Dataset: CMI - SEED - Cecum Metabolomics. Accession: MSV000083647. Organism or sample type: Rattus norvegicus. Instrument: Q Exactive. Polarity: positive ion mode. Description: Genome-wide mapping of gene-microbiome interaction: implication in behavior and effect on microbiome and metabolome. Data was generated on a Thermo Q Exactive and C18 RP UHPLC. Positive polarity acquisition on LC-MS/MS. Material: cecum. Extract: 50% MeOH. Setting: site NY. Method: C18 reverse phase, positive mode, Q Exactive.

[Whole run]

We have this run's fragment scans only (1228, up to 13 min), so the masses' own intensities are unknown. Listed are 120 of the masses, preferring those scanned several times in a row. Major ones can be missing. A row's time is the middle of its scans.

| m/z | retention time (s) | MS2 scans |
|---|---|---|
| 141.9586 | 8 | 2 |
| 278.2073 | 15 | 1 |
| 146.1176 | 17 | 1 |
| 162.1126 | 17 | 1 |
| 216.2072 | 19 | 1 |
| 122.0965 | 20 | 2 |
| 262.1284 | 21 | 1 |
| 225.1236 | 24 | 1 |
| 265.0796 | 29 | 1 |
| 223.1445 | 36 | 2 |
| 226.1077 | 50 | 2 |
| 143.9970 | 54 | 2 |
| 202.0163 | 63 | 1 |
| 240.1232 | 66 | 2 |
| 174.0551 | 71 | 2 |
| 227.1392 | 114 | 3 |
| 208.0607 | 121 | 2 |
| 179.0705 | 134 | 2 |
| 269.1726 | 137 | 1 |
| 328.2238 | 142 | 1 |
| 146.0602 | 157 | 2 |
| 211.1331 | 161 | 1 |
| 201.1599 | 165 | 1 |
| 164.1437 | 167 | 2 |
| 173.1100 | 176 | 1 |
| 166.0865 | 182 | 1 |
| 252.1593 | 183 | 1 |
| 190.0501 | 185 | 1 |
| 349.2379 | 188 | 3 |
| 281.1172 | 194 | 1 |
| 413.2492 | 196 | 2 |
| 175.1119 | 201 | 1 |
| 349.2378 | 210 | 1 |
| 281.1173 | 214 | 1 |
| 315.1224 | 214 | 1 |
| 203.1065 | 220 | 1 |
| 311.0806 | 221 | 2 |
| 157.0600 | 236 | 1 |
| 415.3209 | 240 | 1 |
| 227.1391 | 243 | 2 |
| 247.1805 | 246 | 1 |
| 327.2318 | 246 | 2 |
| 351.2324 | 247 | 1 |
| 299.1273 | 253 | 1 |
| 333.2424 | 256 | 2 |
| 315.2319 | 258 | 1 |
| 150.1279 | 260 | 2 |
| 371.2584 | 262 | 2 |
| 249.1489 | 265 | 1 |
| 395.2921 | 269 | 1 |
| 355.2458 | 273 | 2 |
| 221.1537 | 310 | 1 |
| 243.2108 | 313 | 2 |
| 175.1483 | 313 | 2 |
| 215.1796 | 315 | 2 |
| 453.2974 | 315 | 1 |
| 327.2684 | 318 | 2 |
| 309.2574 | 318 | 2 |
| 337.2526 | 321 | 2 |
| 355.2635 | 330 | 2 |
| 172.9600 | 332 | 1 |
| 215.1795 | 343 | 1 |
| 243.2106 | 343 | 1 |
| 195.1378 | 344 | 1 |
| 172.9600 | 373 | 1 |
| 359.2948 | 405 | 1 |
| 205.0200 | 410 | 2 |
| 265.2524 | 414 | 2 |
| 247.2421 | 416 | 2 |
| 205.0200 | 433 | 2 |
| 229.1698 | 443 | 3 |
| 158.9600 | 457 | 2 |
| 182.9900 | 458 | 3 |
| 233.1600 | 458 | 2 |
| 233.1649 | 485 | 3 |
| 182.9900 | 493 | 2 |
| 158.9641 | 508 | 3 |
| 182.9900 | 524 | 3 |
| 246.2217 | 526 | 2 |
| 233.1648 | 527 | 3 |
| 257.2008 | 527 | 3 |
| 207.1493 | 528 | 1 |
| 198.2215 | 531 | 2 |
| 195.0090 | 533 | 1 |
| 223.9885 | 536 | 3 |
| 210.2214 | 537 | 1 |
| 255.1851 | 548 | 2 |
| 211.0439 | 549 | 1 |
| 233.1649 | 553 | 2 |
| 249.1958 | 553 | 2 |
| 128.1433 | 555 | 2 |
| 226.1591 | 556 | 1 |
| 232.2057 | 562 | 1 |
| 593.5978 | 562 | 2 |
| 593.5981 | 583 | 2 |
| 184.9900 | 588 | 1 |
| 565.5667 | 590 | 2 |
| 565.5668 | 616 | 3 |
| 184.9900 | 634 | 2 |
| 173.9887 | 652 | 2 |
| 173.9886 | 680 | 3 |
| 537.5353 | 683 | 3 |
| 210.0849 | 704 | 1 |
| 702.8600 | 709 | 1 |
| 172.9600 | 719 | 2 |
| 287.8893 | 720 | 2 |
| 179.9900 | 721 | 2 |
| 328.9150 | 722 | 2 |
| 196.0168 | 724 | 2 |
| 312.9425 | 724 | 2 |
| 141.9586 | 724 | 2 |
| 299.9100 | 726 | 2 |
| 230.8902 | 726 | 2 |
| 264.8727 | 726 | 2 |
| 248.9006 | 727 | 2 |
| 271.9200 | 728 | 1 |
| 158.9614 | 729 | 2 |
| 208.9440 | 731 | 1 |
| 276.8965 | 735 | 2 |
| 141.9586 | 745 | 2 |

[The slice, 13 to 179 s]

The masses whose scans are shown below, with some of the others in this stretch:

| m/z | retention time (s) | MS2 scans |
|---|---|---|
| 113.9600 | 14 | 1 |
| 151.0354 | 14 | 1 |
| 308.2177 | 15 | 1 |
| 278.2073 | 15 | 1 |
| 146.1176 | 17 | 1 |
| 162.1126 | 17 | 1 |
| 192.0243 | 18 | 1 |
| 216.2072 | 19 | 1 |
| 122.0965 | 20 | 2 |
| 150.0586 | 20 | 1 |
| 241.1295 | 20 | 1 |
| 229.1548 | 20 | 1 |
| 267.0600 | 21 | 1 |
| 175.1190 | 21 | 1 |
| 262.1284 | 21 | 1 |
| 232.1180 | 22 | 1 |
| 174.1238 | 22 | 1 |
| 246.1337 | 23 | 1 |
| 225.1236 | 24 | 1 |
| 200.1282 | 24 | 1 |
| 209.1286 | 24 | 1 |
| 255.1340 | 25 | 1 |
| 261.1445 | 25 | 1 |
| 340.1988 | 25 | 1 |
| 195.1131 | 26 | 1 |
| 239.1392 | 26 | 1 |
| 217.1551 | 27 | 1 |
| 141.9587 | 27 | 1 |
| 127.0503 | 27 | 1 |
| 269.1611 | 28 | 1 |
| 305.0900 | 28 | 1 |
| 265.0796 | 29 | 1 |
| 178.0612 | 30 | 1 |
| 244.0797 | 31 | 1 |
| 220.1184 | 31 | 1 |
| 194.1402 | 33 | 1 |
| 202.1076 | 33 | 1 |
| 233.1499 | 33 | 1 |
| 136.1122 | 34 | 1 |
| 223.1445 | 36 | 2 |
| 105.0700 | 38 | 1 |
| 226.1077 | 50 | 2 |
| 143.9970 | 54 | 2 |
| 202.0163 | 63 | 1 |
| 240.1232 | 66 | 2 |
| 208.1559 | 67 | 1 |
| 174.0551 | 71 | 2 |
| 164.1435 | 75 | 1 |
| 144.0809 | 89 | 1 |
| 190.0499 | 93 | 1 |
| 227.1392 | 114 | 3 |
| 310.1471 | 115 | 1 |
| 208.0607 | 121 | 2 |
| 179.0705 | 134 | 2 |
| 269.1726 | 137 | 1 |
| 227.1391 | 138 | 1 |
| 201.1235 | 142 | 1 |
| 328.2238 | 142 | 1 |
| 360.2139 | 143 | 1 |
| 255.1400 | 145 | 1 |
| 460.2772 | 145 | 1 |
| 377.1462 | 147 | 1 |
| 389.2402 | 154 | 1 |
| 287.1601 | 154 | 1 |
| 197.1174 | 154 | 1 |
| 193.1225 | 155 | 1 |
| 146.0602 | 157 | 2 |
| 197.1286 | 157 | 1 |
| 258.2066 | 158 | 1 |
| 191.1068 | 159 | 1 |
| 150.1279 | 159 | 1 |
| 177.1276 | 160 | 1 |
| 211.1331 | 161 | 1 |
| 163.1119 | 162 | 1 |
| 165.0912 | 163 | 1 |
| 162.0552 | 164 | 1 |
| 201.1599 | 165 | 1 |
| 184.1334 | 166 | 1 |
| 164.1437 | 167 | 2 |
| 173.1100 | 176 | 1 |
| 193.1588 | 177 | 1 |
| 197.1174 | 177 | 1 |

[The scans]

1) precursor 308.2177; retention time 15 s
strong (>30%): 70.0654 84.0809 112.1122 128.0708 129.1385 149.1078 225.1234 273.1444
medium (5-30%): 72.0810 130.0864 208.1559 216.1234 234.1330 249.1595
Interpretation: Small ions: 149.1078 C9H13N2+, 130.0864 C6H12NO2+, 129.1385 C7H17N2+, 112.1122 C7H14N+, 84.0809 C5H10N+, 72.0810 C4H10N+, 70.0654 C4H8N+. No formula scored well. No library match.

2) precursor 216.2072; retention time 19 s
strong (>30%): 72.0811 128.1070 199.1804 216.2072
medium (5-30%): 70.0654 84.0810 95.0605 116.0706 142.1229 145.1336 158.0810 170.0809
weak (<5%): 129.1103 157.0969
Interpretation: C11H26N3O+; most likely C11H25N3O as [M+H]+. No structure assigned. Likely class: Carboximidic acids and derivatives.
Fragment ions:
  216.2072 C11H26N3O+ precursor
  199.1804 C11H23N2O+ (loss of NH3)
  145.1336 C7H17N2O+ (loss of C4H9N)
  142.1229 C8H16NO+ (loss of C3H10N2)
  128.1070 C7H14NO+ (loss of C4H12N2)
  95.0605 C5H7N2+
  84.0810 C5H10N+
  72.0811 C4H10N+
  70.0654 C4H8N+
Structure candidates for C11H25N3O [M+H]+, most likely first:
  CCCC(=O)NCCCNCCCCN (in silico) 0.11
  N-[3-(4-aminobutylamino)propyl]-2-methylpropanamide, CC(C)C(=O)NCCCNCCCCN (in silico) 0.04
  none of these 0.85

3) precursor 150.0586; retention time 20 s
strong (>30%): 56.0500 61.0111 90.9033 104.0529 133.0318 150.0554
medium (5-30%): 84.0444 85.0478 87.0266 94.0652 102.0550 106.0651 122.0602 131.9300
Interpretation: C5H11NO2S, [M+H]+: Methionine or an isomer (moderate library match). CSCCC(N)C(=O)O. Belongs to Organic acids and derivatives / Carboxylic acids and derivatives.
Fragment ions:
  133.0318 C5H9O2S+ (loss of NH3)
  104.0529 C4H10NS+ (loss of CH2O2)
  102.0550 C4H8NO2+ (loss of CH4S)
  87.0266 C4H7S+ (loss of CH5NO2)
  84.0444 C4H6NO+
  61.0111 C2H5S+ (loss of C3H7NO2)
  56.0500 C3H6N+ (loss of C2H6O2S)

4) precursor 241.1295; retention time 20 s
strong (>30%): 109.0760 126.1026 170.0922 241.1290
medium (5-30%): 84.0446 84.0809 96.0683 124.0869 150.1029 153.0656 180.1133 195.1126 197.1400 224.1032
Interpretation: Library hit: Anserine; C10H16N4O3; [M+H]+; Cn1cncc1CC(NC(=O)CCN)C(=O)O. Belongs to Organic acids and derivatives / Peptidomimetics.
Fragment ions:
  241.1290 C10H17N4O3+ precursor
  224.1032 C10H14N3O3+ (loss of NH3)
  197.1400 C9H17N4O+ (loss of CO2)
  180.1133 C9H14N3O+ (loss of CH3NO2)
  170.0922 C7H12N3O2+ from *NC(Cc1cncn1C)C(=O)O
  153.0656 C7H9N2O2+ from *C(Cc1cncn1C)C(=O)O
  150.1029 C8H12N3+ (loss of C2H5NO3)
  126.1026 C6H12N3+
  124.0869 C6H10N3+
  109.0760 C6H9N2+

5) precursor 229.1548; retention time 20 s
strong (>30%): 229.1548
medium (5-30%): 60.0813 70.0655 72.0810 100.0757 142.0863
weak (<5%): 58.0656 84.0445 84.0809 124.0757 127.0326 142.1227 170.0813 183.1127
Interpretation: The ion is C11H21N2O3+. Likely class: Carboxylic acids and derivatives.
Fragment ions:
  229.1548 C11H21N2O3+ precursor
  183.1127 C9H15N2O2+ (loss of C2H6O)
  170.0813 C8H12NO3+ (loss of C3H9N)
  142.1227 C8H16NO+ (loss of C3H5NO2)
  142.0863 C7H12NO2+ (loss of C4H9NO)
  124.0757 C7H10NO+
  100.0757 C5H10NO+
  84.0809 C5H10N+
  84.0445 C4H6NO+
  72.0810 C4H10N+
  70.0655 C4H8N+
  60.0813 C3H10N+
  58.0656 C3H8N+

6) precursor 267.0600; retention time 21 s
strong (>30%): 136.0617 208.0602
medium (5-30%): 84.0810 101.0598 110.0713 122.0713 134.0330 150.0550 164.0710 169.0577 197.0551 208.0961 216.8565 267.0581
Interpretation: Small ions: 136.0617 C5H6N5+, 101.0598 C5H9O2+, 84.0810 C5H10N+. No formula scored well. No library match.

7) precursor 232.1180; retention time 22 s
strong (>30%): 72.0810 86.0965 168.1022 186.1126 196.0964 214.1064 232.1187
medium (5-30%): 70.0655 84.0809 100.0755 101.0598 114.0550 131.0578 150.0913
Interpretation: The ion is C10H18NO5+. Likely class: Carboxylic acids and derivatives.
Fragment ions:
  232.1187 C10H18NO5+ precursor
  196.0964 C10H14NO3+ (loss of 2 H2O)
  186.1126 C9H16NO3+ (loss of CH2O2)
  168.1022 C9H14NO2+ (loss of CH2O2 + H2O)
  150.0913 C9H12NO+
  114.0550 C5H8NO2+
  101.0598 C5H9O2+
  100.0755 C5H10NO+
  86.0965 C5H12N+
  84.0809 C5H10N+
  72.0810 C4H10N+
  70.0655 C4H8N+
Structure candidates, most likely first:
  CC(C)C(NCC(=O)C(O)C(O)CO)C(=O)O as [M+H-H2O]+ 0.08
  CC(C)C(C(=O)O)N1CC(O)CC1C(=O)O as [M+H]+ 0.05
  none of these 0.87

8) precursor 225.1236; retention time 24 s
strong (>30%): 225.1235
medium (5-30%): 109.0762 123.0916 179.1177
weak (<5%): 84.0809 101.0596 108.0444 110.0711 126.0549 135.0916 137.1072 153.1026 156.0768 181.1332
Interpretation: C11H17N2O3+; most likely C11H16N2O3 as [M+H]+. No structure assigned.
Fragment ions:
  225.1235 C11H17N2O3+ precursor
  181.1332 C10H17N2O+ (loss of CO2)
  179.1177 C10H15N2O+ (loss of CH2O2)
  153.1026 C8H13N2O+ (loss of C3H4O2)
  137.1072 C8H13N2+ (loss of C3H4O3)
  135.0916 C8H11N2+ (loss of C3H6O3)
  126.0549 C6H8NO2+ (loss of C5H9NO)
  123.0916 C7H11N2+
  109.0762 C6H9N2+
  108.0444 C6H6NO+
  101.0596 C5H9O2+
  84.0809 C5H10N+

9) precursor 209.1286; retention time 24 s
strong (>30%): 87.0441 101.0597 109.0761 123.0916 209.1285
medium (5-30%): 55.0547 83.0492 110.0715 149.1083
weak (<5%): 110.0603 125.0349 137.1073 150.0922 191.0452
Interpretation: The ion is C11H17N2O2+.
Fragment ions:
  209.1285 C11H17N2O2+ precursor
  150.0922 C9H12NO+ (loss of C2H5NO)
  149.1083 C9H13N2+ (loss of C2H4O2)
  137.1073 C8H13N2+ (loss of C3H4O2)
  125.0349 C5H5N2O2+ (loss of C6H12)
  123.0916 C7H11N2+ (loss of C4H6O2)
  110.0603 C6H8NO+ (loss of C5H9NO)
  109.0761 C6H9N2+
  101.0597 C5H9O2+
  87.0441 C4H7O2+
  83.0492 C5H7O+
  55.0547 C4H7+

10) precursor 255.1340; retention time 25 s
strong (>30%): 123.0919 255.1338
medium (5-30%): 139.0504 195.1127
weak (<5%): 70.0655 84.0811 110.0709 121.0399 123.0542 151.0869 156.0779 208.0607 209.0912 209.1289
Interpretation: Best ion formula, uncertain: C12H19N2O4+.
Fragment ions:
  255.1338 C12H19N2O4+ precursor
  209.1289 C11H17N2O2+ (loss of CH2O2)
  209.0912 C10H13N2O3+ (loss of C2H6O)
  195.1127 C10H15N2O2+ (loss of C2H4O2)
  151.0869 C8H11N2O+
  139.0504 C6H7N2O2+
  123.0919 C7H11N2+
  121.0399 C6H5N2O+
  84.0811 C5H10N+
  70.0655 C4H8N+

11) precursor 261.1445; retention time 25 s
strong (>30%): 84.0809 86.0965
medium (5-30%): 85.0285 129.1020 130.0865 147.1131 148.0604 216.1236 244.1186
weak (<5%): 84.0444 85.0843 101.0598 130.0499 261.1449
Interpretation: Formula C11H20N2O5, ion [M+H]+. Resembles Leu-Glu (CC(C)CC(N)C(=O)NC(CCC(=O)O)C(=O)O) but not peak for peak; possibly an isomer. Compound class: Organic acids and derivatives > Carboxylic acids and derivatives.
Fragment ions:
  261.1449 C11H21N2O5+ precursor
  148.0604 C5H10NO4+
  147.1131 C6H15N2O2+
  130.0865 C6H12NO2+
  130.0499 C5H8NO3+
  129.1020 C6H13N2O+
  86.0965 C5H12N+
  85.0285 C4H5O2+
  84.0809 C5H10N+
  84.0444 C4H6NO+

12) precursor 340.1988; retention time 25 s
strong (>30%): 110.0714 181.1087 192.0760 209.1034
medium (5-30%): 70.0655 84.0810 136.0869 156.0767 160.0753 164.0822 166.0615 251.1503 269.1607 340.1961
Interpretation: C15H26N5O4+; most likely C15H25N5O4 as [M+H]+. No structure assigned. Likely class: Polypeptides.
Fragment ions:
  340.1961 C15H26N5O4+ precursor
  269.1607 C12H21N4O3+ (loss of C3H5NO)
  251.1503 C12H19N4O2+ (loss of C3H7NO2)
  209.1034 C9H13N4O2+
  192.0760 C9H10N3O2+
  181.1087 C8H13N4O+
  166.0615 C7H8N3O2+
  164.0822 C8H10N3O+
  160.0753 C10H10NO+
  156.0767 C6H10N3O2+
  136.0869 C7H10N3+
  110.0714 C5H8N3+
  84.0810 C5H10N+
  70.0655 C4H8N+
Structure candidates for C15H25N5O4 [M+H]+, most likely first:
  CCC(C)C(NC(=O)C(Cc1cnc[nH]1)NC(=O)C(C)N)C(=O)O 0.14
  CC(C)CC(NC(=O)C(Cc1cnc[nH]1)NC(=O)C(C)N)C(=O)O 0.13
  none of these 0.73

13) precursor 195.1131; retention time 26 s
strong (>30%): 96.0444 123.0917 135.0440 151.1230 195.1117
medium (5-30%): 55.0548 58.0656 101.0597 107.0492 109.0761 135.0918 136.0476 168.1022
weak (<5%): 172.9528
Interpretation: The ion is C10H15N2O2+.
Fragment ions:
  195.1117 C10H15N2O2+ precursor
  168.1022 C9H14NO2+ (loss of HCN)
  151.1230 C9H15N2+ (loss of CO2)
  135.0918 C8H11N2+ (loss of C2H4O2)
  135.0440 C8H7O2+ (loss of C2H8N2)
  123.0917 C7H11N2+ (loss of C3H4O2)
  109.0761 C6H9N2+ (loss of C4H6O2)
  107.0492 C7H7O+ (loss of C3H8N2O)
  101.0597 C5H9O2+ (loss of C5H6N2)
  96.0444 C5H6NO+ (loss of C5H9NO)
  58.0656 C3H8N+
  55.0548 C4H7+

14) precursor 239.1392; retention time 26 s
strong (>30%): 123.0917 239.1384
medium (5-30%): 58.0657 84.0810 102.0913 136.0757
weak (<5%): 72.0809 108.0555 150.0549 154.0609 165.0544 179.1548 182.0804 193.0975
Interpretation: The ion is C12H19N2O3+.
Fragment ions:
  239.1384 C12H19N2O3+ precursor
  193.0975 C10H13N2O2+ (loss of C2H6O)
  182.0804 C9H12NO3+ (loss of C3H7N)
  165.0544 C9H9O3+ (loss of C3H10N2)
  150.0549 C8H8NO2+ (loss of C4H11NO)
  136.0757 C8H10NO+
  123.0917 C7H11N2+
  102.0913 C5H12NO+
  84.0810 C5H10N+
  72.0809 C4H10N+
  58.0657 C3H8N+

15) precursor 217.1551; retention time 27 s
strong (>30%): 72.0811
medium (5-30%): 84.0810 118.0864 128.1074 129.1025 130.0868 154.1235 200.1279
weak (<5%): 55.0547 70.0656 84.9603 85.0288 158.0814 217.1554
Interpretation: C10H21N2O3+; most likely C10H20N2O3 as [M+H]+. No structure assigned. Likely class: Carboxylic acids and derivatives.
Fragment ions:
  217.1554 C10H21N2O3+ precursor
  200.1279 C10H18NO3+ (loss of NH3)
  154.1235 C9H16NO+ (loss of CH5NO2)
  130.0868 C6H12NO2+ (loss of C4H9NO)
  129.1025 C6H13N2O+ (loss of C4H8O2)
  128.1074 C7H14NO+ (loss of C3H7NO2)
  118.0864 C5H12NO2+ (loss of C5H9NO)
  84.0810 C5H10N+
  72.0811 C4H10N+

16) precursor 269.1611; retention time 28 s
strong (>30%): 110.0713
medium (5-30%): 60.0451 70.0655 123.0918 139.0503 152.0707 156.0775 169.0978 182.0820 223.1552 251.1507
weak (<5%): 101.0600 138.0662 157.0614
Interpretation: [M+H]+ of C12H20N4O3. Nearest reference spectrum Histidinyl-Isoleucine, CCC(C)C(NC(=O)C(N)Cc1c[nH]cn1)C(=O)O; the fit is partial, so an isomer is as likely. The spectrum does not separate it from Histidinyl-Leucine (CC(C)CC(NC(=O)C(N)Cc1c[nH]cn1)C(=O)O). (Carboxylic acids and derivatives).
Fragment ions:
  251.1507 C12H19N4O2+ (loss of H2O)
  223.1552 C11H19N4O+ (loss of CH2O2)
  156.0775 C6H10N3O2+
  138.0662 C6H8N3O+
  110.0713 C5H8N3+
  70.0655 C4H8N+

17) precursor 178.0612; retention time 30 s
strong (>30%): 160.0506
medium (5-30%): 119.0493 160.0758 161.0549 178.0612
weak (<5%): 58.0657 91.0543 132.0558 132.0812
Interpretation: C8H8N3O2+; most likely C8H7N3O2 as [M+H]+. No structure assigned.
Fragment ions:
  178.0612 C8H8N3O2+ precursor
  160.0506 C8H6N3O+ (loss of H2O)

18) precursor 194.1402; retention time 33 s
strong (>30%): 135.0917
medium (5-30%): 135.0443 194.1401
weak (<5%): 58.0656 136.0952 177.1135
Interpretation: C9H16N5+; most likely C9H15N5 as [M+H]+. No structure assigned.
Fragment ions:
  194.1401 C9H16N5+ precursor
  135.0917 C8H11N2+ (loss of CH5N3)
  58.0656 C3H8N+

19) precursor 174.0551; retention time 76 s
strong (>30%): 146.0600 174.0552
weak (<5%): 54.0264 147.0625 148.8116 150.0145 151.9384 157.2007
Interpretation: The ion is C10H8NO2+.
Fragment ions:
  174.0552 C10H8NO2+ precursor
  146.0600 C9H8NO+ (loss of CO)
Structure candidates, most likely first:
  (2-oxo-2,3-dihydro-1H-indol-3-yl)acetic acid, O=C(O)CC1C(O)=Nc2ccccc21 as [M+H-H2O]+ 0.26
  N-Phenylmaleimide, O=C1C=CC(=O)N1c1ccccc1 as [M+H]+ 0.04
  none of these 0.70

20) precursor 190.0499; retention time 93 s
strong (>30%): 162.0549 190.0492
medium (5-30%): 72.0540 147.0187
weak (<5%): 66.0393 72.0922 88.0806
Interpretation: C10H8NO3+; most likely C10H7NO3 as [M+H]+. No structure assigned.
Fragment ions:
  190.0492 C10H8NO3+ precursor
  162.0549 C9H8NO2+ (loss of CO)
Structure candidates for C10H7NO3 [M+H]+, most likely first:
  Kynurenic acid, O=C(O)c1cc(=O)c2ccccc2[nH]1 0.49
  (8-hydroxyquinolin-2-yl) formate, O=COc1ccc2cccc(O)c2n1 0.05
  4-acetyl-1,3-benzoxazole-2-carbaldehyde, CC(=O)c1cccc2oc(C=O)nc12 0.04
  none of these 0.42

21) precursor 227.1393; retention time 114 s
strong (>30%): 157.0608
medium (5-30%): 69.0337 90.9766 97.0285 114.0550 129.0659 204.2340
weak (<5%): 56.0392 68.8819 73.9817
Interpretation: C11H19N2O3+; most likely C11H18N2O3 as [M+H]+. No structure assigned. Likely class: Azolidines.
Fragment ions:
  157.0608 C6H9N2O3+ (loss of C5H10)
  129.0659 C5H9N2O2+ (loss of C6H10O)
  114.0550 C5H8NO2+
  97.0285 C5H5O2+
  69.0337 C4H5O+

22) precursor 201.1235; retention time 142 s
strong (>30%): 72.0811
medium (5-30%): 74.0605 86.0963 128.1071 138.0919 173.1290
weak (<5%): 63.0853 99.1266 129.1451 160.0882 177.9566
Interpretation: The ion is C9H17N2O3+. Likely class: Carboxylic acids and derivatives.
Fragment ions:
  173.1290 C8H17N2O2+ (loss of CO)
  138.0919 C8H12NO+ (loss of CH5NO2)
  128.1071 C7H14NO+ (loss of C2H3NO2)
  86.0963 C5H12N+
  74.0605 C3H8NO+
  72.0811 C4H10N+
Structure candidates for C9H16N2O3 [M+H]+, most likely first:
  3-[(1R)-1-hydroxyethyl]-6-propan-2-ylpiperazine-2,5-dione, CC(C)C1NC(=O)C(C(C)O)NC1=O 0.18
  none of these 0.82

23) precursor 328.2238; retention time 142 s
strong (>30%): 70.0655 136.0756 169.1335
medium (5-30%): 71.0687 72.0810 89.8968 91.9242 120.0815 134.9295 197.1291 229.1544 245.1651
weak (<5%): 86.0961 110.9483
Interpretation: C16H30N3O4+; most likely C16H29N3O4 as [M+H]+. No structure assigned.
Fragment ions:
  245.1651 C15H21N2O+
  229.1544 C11H21N2O3+ (loss of C5H9NO)
  197.1291 C10H17N2O2+
  169.1335 C9H17N2O+
  136.0756 C8H10NO+
  120.0815 C8H10N+
  86.0961 C5H12N+
  72.0810 C4H10N+
  70.0655 C4H8N+
Structure candidates for C16H29N3O4 [M+H]+, most likely first:
  Pro-Val-Ile, CCC(C)C(NC(=O)C(NC(=O)C1CCCN1)C(C)C)C(=O)O 0.08
  Diprotin B, CC(C)CC(NC(=O)C1CCCN1C(=O)C(N)C(C)C)C(=O)O 0.05
  none of these 0.87

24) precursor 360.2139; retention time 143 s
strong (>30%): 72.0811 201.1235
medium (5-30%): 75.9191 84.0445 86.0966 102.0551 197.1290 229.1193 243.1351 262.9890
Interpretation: C16H30N3O6+; most likely C16H29N3O6 as [M+H]+. No structure assigned.
Fragment ions:
  229.1193 C10H17N2O4+
  201.1235 C9H17N2O3+
  197.1290 C10H17N2O2+
  102.0551 C4H8NO2+
  86.0966 C5H12N+
  84.0445 C4H6NO+
  72.0811 C4H10N+

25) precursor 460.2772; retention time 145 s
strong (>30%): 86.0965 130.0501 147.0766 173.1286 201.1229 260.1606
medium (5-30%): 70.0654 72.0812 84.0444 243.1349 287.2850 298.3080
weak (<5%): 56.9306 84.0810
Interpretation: C20H38N5O7+; most likely C20H37N5O7 as [M+H]+. No structure assigned.
Fragment ions:
  260.1606 C11H22N3O4+
  243.1349 C11H19N2O4+
  201.1229 C9H17N2O3+
  173.1286 C8H17N2O2+
  147.0766 C5H11N2O3+
  130.0501 C5H8NO3+
  86.0965 C5H12N+
  84.0810 C5H10N+
  84.0444 C4H6NO+
  72.0812 C4H10N+
  70.0654 C4H8N+

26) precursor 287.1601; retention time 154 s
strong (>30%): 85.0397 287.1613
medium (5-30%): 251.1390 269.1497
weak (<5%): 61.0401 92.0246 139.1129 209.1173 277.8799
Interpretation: C13H23N2O5+; most likely C13H22N2O5 as [M+H]+. No structure assigned.
Fragment ions:
  287.1613 C13H23N2O5+ precursor
  269.1497 C13H21N2O4+ (loss of H2O)
  251.1390 C13H19N2O3+ (loss of 2 H2O)
  209.1173 C12H17O3+ (loss of CH6N2O2)
  85.0397 C3H5N2O+
Structure candidates for C13H22N2O5 [M+H]+, most likely first:
  O=C(O)CCCCCCCC(C(=O)O)C1CNC(=O)N1 (in silico) 0.13
  none of these 0.87

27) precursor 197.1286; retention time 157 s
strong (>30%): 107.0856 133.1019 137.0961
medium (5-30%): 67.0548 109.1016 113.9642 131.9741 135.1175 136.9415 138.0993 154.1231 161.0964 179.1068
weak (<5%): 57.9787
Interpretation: Best ion formula, uncertain: C10H17N2O2+. Another ion of the same compound would help confirm this.
Fragment ions:
  154.1231 C9H16NO+ (loss of HNCO)
  137.0961 C9H13O+ (loss of CH4N2O)
  109.1016 C8H13+ (loss of C2H4N2O2)
  107.0856 C8H11+ (loss of C2H6N2O2)
  67.0548 C5H7+

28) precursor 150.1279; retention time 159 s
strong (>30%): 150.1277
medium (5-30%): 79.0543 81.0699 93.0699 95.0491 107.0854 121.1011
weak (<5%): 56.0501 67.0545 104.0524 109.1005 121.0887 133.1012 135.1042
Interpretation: The ion is C10H16N+.
Fragment ions:
  150.1277 C10H16N+ precursor
  135.1042 C9H13N+•
  133.1012 C10H13+ (loss of NH3)
  121.1011 C9H13+ (loss of CH3N)
  121.0887 C8H11N+•
  109.1005 C8H13+ (loss of C2H3N)
  107.0854 C8H11+ (loss of C2H5N)
  93.0699 C7H9+ (loss of C3H7N)
  81.0699 C6H9+ (loss of C4H7N)
  79.0543 C6H7+ (loss of C4H9N)
  67.0545 C5H7+ (loss of C5H9N)
  56.0501 C3H6N+ (loss of C7H10)

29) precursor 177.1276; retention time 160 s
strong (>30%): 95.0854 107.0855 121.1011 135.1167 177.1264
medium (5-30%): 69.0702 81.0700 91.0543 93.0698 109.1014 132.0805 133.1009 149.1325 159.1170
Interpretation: The ion is C12H17O+.
Fragment ions:
  177.1264 C12H17O+ precursor
  159.1170 C12H15+ (loss of H2O)
  149.1325 C11H17+ (loss of CO)
  135.1167 C10H15+ (loss of C2H2O)
  133.1009 C10H13+ (loss of C2H4O)
  121.1011 C9H13+ (loss of C3H4O)
  109.1014 C8H13+ (loss of C4H4O)
  107.0855 C8H11+ (loss of C4H6O)
  95.0854 C7H11+ (loss of C5H6O)
  93.0698 C7H9+ (loss of C5H8O)
  91.0543 C7H7+ (loss of C5H10O)
  81.0700 C6H9+ (loss of C6H8O)
  69.0702 C5H9+

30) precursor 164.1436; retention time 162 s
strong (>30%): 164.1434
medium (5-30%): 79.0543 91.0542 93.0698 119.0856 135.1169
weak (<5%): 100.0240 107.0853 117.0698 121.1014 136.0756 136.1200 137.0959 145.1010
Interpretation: The ion is C11H18N+.
Fragment ions:
  164.1434 C11H18N+ precursor
  135.1169 C10H15+ (loss of CH3N)
  121.1014 C9H13+ (loss of C2H5N)
  119.0856 C9H11+ (loss of C2H7N)
  107.0853 C8H11+ (loss of C3H7N)
  93.0698 C7H9+ (loss of C4H9N)
  91.0542 C7H7+ (loss of C4H11N)
  79.0543 C6H7+ (loss of C5H11N)

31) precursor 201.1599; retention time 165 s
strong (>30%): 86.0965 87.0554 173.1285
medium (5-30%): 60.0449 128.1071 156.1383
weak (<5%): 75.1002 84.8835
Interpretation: The ion is C10H21N2O2+. Likely class: Carboxylic acids and derivatives.
Fragment ions:
  173.1285 C8H17N2O2+ (loss of C2H4)
  156.1383 C9H18NO+ (loss of CH3NO)
  128.1071 C7H14NO+ (loss of C3H7NO)
  87.0554 C3H7N2O+
  86.0965 C5H12N+
  60.0449 C2H6NO+
Structure candidates for C10H20N2O2 [M+H]+, most likely first:
  2-amino-N-butanoyl-4-methylpentanamide, CCCC(=O)NC(=O)C(N)CC(C)C 0.24
  none of these 0.76

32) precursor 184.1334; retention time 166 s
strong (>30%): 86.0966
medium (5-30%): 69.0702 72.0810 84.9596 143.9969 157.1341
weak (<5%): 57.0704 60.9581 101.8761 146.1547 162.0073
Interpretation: The ion is C10H18NO2+.
Fragment ions:
  86.0966 C5H12N+ (loss of C5H6O2)
  72.0810 C4H10N+
  69.0702 C5H9+
  57.0704 C4H9+

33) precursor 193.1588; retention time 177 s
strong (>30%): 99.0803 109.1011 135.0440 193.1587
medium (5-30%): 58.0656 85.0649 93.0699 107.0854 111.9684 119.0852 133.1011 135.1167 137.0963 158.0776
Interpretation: C13H21O+; most likely C13H20O as [M+H]+. No structure assigned.
Fragment ions:
  193.1587 C13H21O+ precursor
  137.0963 C9H13O+ (loss of C4H8)
  135.1167 C10H15+ (loss of C3H6O)
  133.1011 C10H13+ (loss of C3H8O)
  119.0852 C9H11+ (loss of C4H10O)
  109.1011 C8H13+ (loss of C5H8O)
  107.0854 C8H11+ (loss of C5H10O)
  99.0803 C6H11O+ (loss of C7H10)
  93.0699 C7H9+
  85.0649 C5H9O+
Structure candidates for C13H20O [M+H]+, most likely first:
  Ionone, CC(=O)C=CC1C(C)=CCCC1(C)C 0.24
  none of these 0.76

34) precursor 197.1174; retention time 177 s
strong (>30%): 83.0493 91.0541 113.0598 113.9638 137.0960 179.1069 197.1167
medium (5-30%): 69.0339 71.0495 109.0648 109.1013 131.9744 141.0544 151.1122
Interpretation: The ion is C11H17O3+.
Fragment ions:
  197.1167 C11H17O3+ precursor
  179.1069 C11H15O2+ (loss of H2O)
  151.1122 C10H15O+ (loss of CH2O2)
  141.0544 C7H9O3+ (loss of C4H8)
  137.0960 C9H13O+ (loss of C2H4O2)
  113.0598 C6H9O2+ (loss of C5H8O)
  109.1013 C8H13+ (loss of C3H4O3)
  109.0648 C7H9O+ (loss of C4H8O2)
  91.0541 C7H7+
  83.0493 C5H7O+
  71.0495 C4H7O+
  69.0339 C4H5O+

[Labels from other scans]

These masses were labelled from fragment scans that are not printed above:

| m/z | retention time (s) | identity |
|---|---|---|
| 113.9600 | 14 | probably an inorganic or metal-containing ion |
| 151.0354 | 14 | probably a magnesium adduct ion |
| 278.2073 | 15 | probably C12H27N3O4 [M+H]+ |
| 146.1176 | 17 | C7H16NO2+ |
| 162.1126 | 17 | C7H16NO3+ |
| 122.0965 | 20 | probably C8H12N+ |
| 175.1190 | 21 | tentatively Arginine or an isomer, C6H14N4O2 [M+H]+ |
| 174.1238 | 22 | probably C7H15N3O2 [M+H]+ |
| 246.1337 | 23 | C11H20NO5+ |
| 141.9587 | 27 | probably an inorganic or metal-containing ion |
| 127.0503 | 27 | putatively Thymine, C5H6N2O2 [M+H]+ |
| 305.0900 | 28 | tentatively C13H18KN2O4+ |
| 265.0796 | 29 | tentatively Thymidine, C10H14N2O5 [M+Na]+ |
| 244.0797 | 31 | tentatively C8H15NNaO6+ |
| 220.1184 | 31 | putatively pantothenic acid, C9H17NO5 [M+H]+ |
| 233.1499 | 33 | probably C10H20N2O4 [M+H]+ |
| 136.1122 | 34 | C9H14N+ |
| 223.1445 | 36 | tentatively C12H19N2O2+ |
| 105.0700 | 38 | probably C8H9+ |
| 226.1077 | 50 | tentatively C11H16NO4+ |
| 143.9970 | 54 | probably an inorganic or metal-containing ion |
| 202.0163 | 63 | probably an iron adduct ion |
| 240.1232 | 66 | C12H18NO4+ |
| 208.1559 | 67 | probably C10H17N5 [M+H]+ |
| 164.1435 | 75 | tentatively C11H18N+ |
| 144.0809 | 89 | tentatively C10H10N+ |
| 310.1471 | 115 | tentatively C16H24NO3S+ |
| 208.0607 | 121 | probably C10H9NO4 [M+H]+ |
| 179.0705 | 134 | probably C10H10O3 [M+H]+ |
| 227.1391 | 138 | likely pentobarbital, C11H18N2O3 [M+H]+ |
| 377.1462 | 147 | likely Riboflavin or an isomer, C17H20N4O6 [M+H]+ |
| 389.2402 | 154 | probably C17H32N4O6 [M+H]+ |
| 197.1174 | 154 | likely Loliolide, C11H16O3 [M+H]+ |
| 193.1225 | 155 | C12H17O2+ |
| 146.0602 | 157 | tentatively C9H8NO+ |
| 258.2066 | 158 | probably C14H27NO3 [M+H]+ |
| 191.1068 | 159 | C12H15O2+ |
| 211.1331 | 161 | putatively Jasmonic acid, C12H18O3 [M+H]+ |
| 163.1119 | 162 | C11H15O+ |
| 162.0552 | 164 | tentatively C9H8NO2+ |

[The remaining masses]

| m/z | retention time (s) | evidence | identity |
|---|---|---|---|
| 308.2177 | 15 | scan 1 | unassigned |
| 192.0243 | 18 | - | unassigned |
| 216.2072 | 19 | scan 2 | probably C11H25N3O [M+H]+ |
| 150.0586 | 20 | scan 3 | tentatively Methionine or an isomer, C5H11NO2S [M+H]+ |
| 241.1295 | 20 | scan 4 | putatively Anserine, C10H16N4O3 [M+H]+ |
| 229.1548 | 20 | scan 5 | C11H21N2O3+ |
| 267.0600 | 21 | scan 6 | unassigned |
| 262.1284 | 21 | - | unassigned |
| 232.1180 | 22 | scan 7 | C10H18NO5+ |
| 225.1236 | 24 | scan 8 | probably C11H16N2O3 [M+H]+ |
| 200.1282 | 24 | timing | probably [M+H-NH3]+ of the molecule that gives 217.1551 (C10H20N2O3) |
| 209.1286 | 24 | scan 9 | C11H17N2O2+ |
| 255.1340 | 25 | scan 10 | tentatively C12H19N2O4+ |
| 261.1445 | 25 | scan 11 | tentatively Leu-Glu or an isomer, C11H20N2O5 [M+H]+ |
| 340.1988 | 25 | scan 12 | probably C15H25N5O4 [M+H]+ |
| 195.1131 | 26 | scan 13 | C10H15N2O2+ |
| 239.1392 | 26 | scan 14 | C12H19N2O3+ |
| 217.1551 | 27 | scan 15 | probably C10H20N2O3 [M+H]+ |
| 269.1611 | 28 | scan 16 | tentatively Histidinyl-Isoleucine or an isomer, C12H20N4O3 [M+H]+ |
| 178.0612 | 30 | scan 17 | probably C8H7N3O2 [M+H]+ |
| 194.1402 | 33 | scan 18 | probably C9H15N5 [M+H]+ |
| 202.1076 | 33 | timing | probably [M+H-H2O]+ of the molecule that gives 220.1184 (putatively pantothenic acid) |
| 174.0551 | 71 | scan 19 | C10H8NO2+ |
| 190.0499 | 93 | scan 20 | probably C10H7NO3 [M+H]+ |
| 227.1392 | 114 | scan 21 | probably C11H18N2O3 [M+H]+ |
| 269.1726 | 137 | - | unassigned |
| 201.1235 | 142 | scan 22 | C9H17N2O3+ |
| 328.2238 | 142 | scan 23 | probably C16H29N3O4 [M+H]+ |
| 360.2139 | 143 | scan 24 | probably C16H29N3O6 [M+H]+ |
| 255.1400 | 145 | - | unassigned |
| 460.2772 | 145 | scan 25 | probably C20H37N5O7 [M+H]+ |
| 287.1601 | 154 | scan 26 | probably C13H22N2O5 [M+H]+ |
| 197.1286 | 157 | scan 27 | tentatively C10H17N2O2+ |
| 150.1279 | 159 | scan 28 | C10H16N+ |
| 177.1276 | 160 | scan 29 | C12H17O+ |
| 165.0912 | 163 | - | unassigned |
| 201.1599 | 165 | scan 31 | C10H21N2O2+ |
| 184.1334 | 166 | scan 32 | C10H18NO2+ |
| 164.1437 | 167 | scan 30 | C11H18N+ |
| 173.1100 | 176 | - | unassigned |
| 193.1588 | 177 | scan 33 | probably C13H20O [M+H]+ |
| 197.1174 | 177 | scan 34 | C11H17O3+ |

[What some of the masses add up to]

- At 27 s, 2 masses probably come from one molecule, C10H20N2O3: 217.1551 [M+H]+ and 200.1282 [M+H-NH3]+.
- At 31 s, 2 masses probably come from one molecule, putatively pantothenic acid (C9H17NO5): 220.1184 [M+H]+ and 202.1076 [M+H-H2O]+.